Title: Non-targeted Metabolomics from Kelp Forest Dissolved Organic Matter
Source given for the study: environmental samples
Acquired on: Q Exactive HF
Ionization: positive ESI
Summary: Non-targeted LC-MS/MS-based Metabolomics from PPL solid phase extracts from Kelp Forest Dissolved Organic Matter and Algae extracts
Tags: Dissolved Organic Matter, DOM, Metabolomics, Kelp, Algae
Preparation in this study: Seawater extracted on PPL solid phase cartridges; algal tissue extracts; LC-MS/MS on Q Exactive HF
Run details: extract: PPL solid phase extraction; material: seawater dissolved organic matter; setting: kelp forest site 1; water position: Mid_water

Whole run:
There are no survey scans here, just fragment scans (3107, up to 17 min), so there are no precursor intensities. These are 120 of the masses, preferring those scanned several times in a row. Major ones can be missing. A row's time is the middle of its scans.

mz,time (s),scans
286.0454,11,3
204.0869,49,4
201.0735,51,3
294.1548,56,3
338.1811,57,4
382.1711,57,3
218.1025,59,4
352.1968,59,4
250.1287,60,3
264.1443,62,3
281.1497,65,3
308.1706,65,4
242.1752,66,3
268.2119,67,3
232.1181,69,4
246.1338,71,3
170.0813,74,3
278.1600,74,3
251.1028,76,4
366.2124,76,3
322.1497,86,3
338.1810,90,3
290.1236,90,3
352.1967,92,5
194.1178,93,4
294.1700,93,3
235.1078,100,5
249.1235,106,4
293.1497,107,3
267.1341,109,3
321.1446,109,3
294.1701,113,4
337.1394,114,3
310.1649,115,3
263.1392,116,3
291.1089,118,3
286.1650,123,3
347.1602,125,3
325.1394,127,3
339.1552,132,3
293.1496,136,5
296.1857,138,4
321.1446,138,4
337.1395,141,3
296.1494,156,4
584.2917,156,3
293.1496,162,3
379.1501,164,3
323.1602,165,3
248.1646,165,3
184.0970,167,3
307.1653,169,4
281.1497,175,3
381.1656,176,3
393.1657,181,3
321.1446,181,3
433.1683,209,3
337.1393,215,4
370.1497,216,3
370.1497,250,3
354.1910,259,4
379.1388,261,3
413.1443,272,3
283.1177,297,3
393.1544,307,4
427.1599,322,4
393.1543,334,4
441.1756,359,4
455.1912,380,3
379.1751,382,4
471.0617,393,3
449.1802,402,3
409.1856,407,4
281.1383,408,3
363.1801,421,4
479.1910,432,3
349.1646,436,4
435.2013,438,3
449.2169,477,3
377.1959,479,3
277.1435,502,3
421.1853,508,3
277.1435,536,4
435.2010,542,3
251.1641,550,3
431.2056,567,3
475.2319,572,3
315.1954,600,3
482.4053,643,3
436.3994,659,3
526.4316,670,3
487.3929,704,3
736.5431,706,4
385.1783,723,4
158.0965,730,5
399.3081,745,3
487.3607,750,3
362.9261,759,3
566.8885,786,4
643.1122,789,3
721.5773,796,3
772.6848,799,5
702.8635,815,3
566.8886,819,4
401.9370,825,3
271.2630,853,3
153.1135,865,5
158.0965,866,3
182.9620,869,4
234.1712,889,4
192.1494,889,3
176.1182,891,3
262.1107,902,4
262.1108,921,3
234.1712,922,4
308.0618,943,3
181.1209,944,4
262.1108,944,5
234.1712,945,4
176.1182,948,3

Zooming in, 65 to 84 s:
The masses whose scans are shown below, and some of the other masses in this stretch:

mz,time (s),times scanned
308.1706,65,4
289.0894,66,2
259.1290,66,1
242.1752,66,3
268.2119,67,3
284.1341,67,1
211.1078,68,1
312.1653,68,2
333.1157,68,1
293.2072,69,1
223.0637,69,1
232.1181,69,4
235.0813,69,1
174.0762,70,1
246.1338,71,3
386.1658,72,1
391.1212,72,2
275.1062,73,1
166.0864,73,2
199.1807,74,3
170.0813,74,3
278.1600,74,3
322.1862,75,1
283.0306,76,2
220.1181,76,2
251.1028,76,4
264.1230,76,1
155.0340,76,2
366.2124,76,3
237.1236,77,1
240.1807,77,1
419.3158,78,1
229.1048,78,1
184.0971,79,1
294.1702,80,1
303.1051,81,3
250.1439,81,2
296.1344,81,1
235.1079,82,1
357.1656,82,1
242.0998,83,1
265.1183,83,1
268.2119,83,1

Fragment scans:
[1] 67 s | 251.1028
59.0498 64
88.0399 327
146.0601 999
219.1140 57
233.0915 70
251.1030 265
C12H15N2O4+; most likely C12H14N2O4 as [M+H]+. No structure assigned.
Chance of each structure for C12H14N2O4 [M+H]+: COC(=O)C(N)CC1(O)C(=O)Nc2ccccc21 (in silico) 0.10; not listed 0.90

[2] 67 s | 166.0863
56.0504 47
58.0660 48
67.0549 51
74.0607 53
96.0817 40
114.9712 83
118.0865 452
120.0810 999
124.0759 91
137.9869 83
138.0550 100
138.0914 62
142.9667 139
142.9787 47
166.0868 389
Neutral losses: C2H4 to 138.0550, CH2O2 to 120.0810. C9H12NO2+; most likely C9H11NO2 as [M+H]+. No structure assigned.
Chance of each structure for C9H11NO2 [M+H]+: Phenylalanine, NC(Cc1ccccc1)C(=O)O 0.45; not listed 0.55

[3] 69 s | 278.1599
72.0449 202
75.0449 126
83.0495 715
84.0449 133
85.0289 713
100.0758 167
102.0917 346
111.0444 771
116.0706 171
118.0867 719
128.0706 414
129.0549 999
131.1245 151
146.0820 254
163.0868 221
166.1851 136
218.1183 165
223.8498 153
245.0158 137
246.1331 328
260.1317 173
Neutral losses: CH4O to 246.1331. Fragments: 129.0549 C6H9O3+, 118.0867 C5H12NO2+, 111.0444 C6H7O2+, 83.0495 C5H7O+. Ion formula probably C12H24NO6+.

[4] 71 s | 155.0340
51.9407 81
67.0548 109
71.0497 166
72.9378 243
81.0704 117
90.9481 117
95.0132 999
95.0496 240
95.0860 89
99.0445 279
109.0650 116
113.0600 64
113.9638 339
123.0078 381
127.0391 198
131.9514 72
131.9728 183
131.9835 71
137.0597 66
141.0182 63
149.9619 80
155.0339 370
Neutral losses: CO to 127.0391, CH4O to 123.0078, C2H4O2 to 95.0132. C7H7O4+; most likely C7H6O4 as [M+H]+. No structure assigned.

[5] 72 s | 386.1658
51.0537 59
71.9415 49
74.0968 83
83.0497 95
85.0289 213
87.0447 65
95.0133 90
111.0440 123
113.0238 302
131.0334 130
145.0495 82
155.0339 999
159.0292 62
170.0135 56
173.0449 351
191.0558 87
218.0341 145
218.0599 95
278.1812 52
Assigned ions: 173.0449 C7H9O5+, 155.0339 C7H7O4+, 113.0238 C5H5O3+. C14H28NO11+; most likely C14H24O11 as [M+NH4]+. No structure assigned. Likely class: Organooxygen compounds.

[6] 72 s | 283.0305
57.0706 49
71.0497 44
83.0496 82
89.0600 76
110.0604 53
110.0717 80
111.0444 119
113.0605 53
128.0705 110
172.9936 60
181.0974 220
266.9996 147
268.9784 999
Likely inorganic or metal-containing ion. A better scan would help confirm this.

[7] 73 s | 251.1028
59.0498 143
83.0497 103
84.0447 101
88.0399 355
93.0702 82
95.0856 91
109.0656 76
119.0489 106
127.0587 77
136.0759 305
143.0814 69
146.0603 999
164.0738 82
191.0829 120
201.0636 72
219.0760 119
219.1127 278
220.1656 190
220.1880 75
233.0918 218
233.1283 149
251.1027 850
Neutral losses: H2O to 233.0918, CH4O to 219.0760, C2H4O2 to 191.0829. Assigned product ions: 233.0918 C12H13N2O3+, 219.0760 C11H11N2O3+, 146.0603 C9H8NO+, 136.0759 C8H10NO+, 88.0399 C3H6NO2+, 59.0498 C3H7O+. C12H15N2O4+; most likely C12H14N2O4 as [M+H]+. No structure assigned.

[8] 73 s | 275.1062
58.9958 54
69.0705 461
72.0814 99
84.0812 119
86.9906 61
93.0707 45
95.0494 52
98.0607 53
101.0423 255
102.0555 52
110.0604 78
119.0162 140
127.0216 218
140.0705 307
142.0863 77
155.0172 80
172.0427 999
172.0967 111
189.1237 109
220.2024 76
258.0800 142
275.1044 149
Neutral losses: NH3 to 258.0800. Ion formula probably C11H19N2O4S+.

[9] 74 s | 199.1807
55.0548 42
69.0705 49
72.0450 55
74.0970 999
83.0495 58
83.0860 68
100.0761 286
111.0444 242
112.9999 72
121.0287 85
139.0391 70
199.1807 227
Fragment formulas: 100.0761 C5H10NO+, 83.0860 C6H11+, 74.0970 C4H12N+. C11H23N2O+; most likely C11H22N2O as [M+H]+. No structure assigned. Likely class: Organic carbonic acids and derivatives.
Chance of each structure for C11H22N2O [M+H]+: 3-cyclohexyl-1,1-diethylurea, CCN(CC)C(=O)NC1CCCCC1 0.20; not listed 0.80

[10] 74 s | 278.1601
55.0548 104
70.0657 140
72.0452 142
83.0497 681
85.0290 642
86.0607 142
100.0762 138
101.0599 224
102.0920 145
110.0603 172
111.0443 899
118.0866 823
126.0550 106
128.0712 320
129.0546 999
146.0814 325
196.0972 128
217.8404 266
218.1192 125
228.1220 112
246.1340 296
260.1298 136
Neutral losses: CH4O to 246.1340. Ion formula probably C12H24NO6+.

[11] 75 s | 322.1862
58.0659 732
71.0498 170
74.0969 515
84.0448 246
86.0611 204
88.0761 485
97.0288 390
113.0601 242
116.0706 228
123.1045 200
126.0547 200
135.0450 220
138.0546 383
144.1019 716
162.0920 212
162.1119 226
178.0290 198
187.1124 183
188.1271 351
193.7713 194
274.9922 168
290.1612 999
Neutral losses: CH4O to 290.1612. By mass alone: 144.1019 C7H14NO2+, 97.0288 C5H5O2+, 88.0761 C4H10NO+, 84.0448 C4H6NO+, 74.0969 C4H12N+. Possible markers: 84.0448 (glutamate or glutamine fragment). No formula scored well. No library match.

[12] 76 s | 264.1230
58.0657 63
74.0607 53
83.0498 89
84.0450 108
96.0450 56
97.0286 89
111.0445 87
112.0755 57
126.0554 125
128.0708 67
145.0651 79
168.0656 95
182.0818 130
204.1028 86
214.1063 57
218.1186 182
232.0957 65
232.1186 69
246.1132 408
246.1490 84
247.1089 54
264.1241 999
Assigned ions: 246.1132 C14H16NO3+, 218.1186 C13H16NO2+, 182.0818 C9H12NO3+, 126.0554 C6H8NO2+. The ion is C14H18NO4+.

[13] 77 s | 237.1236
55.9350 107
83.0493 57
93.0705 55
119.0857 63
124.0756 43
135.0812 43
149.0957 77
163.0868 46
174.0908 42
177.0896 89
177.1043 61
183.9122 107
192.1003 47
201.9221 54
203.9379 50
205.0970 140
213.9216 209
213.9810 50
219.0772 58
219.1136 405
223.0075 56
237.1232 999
Neutral losses: H2O to 219.1136, CH4O to 205.0970. C12H17N2O3+; most likely C12H16N2O3 as [M+H]+. No structure assigned.
Chance of each structure for C12H16N2O3 [M+H]+: Cyclobarbital, CCC1(C2=CCCCC2)C(=O)NC(=O)NC1=O 0.47; not listed 0.53

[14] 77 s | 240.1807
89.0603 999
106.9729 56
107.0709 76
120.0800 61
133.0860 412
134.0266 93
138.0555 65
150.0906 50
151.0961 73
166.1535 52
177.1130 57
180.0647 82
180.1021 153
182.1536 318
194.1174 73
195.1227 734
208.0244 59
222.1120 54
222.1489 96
Neutral losses: C2H7N to 195.1227. Ion formula probably C10H26NO5+.
Chance of each structure for C10H22O5 [M+NH4]+: 3,6,9,12-Tetraoxatetradecan-1-ol, CCOCCOCCOCCOCCO 0.30; not listed 0.70

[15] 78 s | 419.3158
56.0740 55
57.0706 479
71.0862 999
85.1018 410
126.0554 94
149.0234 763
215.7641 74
C26H43O4+; most likely C26H42O4 as [M+H]+. No structure assigned. Likely class: Benzene and substituted derivatives.

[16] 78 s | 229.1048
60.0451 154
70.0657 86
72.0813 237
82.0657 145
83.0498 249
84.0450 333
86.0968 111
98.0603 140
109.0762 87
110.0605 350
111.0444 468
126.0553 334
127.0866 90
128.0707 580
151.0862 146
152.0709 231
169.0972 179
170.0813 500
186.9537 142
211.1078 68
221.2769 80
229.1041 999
By mass alone: 170.0813 C8H12NO3+, 152.0709 C8H10NO2+, 110.0605 C6H8NO+, 84.0450 C4H6NO+, 72.0813 C4H10N+. Possible markers: 84.0450 (glutamate or glutamine fragment). No formula scored well. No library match.

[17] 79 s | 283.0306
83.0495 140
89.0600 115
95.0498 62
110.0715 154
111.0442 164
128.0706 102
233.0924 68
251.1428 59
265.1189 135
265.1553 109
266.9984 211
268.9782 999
Likely inorganic or metal-containing ion. A better scan would help confirm this.

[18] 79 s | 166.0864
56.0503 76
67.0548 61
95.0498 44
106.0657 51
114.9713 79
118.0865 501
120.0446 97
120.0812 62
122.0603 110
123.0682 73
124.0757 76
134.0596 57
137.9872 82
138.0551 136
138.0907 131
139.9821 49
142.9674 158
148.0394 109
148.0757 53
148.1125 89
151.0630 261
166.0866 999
Neutral losses: CO to 138.0907, C2H4 to 138.0551, C2H2O to 124.0757, C2H6O to 120.0446. The ion is C9H12NO2+.

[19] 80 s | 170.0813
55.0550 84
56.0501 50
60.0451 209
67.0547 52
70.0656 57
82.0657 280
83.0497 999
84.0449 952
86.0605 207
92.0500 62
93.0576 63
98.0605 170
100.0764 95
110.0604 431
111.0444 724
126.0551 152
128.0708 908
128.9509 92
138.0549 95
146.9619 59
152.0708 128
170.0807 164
The ion is C8H12NO3+. Possibly formed in the source.

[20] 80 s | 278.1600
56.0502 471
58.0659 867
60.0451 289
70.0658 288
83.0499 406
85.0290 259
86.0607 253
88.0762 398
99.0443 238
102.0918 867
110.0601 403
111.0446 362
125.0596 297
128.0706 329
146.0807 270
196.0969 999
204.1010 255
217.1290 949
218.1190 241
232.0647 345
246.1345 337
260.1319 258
Neutral losses: CH4O to 246.1345. Ion formula probably C12H24NO6+. A better scan would help confirm this.

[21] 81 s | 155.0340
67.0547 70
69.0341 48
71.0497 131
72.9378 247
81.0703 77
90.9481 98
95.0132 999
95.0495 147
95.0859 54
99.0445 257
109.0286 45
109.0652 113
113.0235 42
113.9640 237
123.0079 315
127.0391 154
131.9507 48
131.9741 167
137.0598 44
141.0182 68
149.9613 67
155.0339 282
Neutral losses: CO to 127.0391, CH4O to 123.0079, C2H4O2 to 95.0132. C7H7O4+; most likely C7H6O4 as [M+H]+. No structure assigned.

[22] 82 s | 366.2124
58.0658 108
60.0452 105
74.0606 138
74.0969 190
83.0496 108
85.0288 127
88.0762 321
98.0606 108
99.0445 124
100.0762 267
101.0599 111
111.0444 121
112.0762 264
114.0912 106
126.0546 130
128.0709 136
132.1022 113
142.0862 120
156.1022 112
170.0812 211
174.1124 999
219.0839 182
C16H32NO8+; most likely C16H31NO8 as [M+H]+. No structure assigned.

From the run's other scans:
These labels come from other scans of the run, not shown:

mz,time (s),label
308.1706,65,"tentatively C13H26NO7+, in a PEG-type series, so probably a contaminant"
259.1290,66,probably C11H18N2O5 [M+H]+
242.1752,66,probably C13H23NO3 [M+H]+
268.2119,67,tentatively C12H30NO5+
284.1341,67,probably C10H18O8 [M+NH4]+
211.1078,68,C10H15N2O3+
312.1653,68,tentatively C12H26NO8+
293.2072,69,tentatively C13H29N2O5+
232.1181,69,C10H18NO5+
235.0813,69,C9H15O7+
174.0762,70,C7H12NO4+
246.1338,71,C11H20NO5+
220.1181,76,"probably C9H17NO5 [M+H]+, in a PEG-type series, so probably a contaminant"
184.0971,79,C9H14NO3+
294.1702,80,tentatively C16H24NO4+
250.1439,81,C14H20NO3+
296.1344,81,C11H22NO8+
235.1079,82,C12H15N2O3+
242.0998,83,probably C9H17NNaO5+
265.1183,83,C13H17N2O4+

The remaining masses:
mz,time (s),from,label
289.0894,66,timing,probably [M+Na]+ of the molecule that gives 284.1341 (C10H18O8)
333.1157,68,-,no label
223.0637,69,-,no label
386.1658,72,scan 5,probably C14H24O11 [M+NH4]+
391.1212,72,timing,probably [M+Na]+ of the molecule that gives 386.1658 (C14H24O11)
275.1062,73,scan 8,tentatively C11H19N2O4S+
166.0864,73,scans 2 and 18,probably C9H11NO2 [M+H]+
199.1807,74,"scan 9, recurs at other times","probably C11H22N2O [M+H]+ (perhaps background, or a peak's tail)"
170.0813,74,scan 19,C8H12NO3+
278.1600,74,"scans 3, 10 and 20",tentatively C12H24NO6+
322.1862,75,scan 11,no label
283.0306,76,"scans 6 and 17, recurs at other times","probably an inorganic or metal-containing ion (perhaps background, or a peak's tail)"
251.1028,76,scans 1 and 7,probably C12H14N2O4 [M+H]+
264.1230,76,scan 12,C14H18NO4+
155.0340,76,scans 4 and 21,probably C7H6O4 [M+H]+
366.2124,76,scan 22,probably C16H31NO8 [M+H]+
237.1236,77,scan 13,probably C12H16N2O3 [M+H]+
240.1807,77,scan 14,"tentatively C10H26NO5+, in a PEG-type series, so probably a contaminant"
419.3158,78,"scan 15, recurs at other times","probably C26H42O4 [M+H]+ (perhaps background, or a peak's tail)"
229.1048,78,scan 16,no label
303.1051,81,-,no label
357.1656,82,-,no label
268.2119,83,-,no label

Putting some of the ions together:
- At 67 s, 2 masses probably come from one molecule, C10H18O8: 284.1341 [M+NH4]+ and 289.0894 [M+Na]+.
- At 72 s, 2 masses probably come from one molecule, C14H24O11: 386.1658 [M+NH4]+ and 391.1212 [M+Na]+.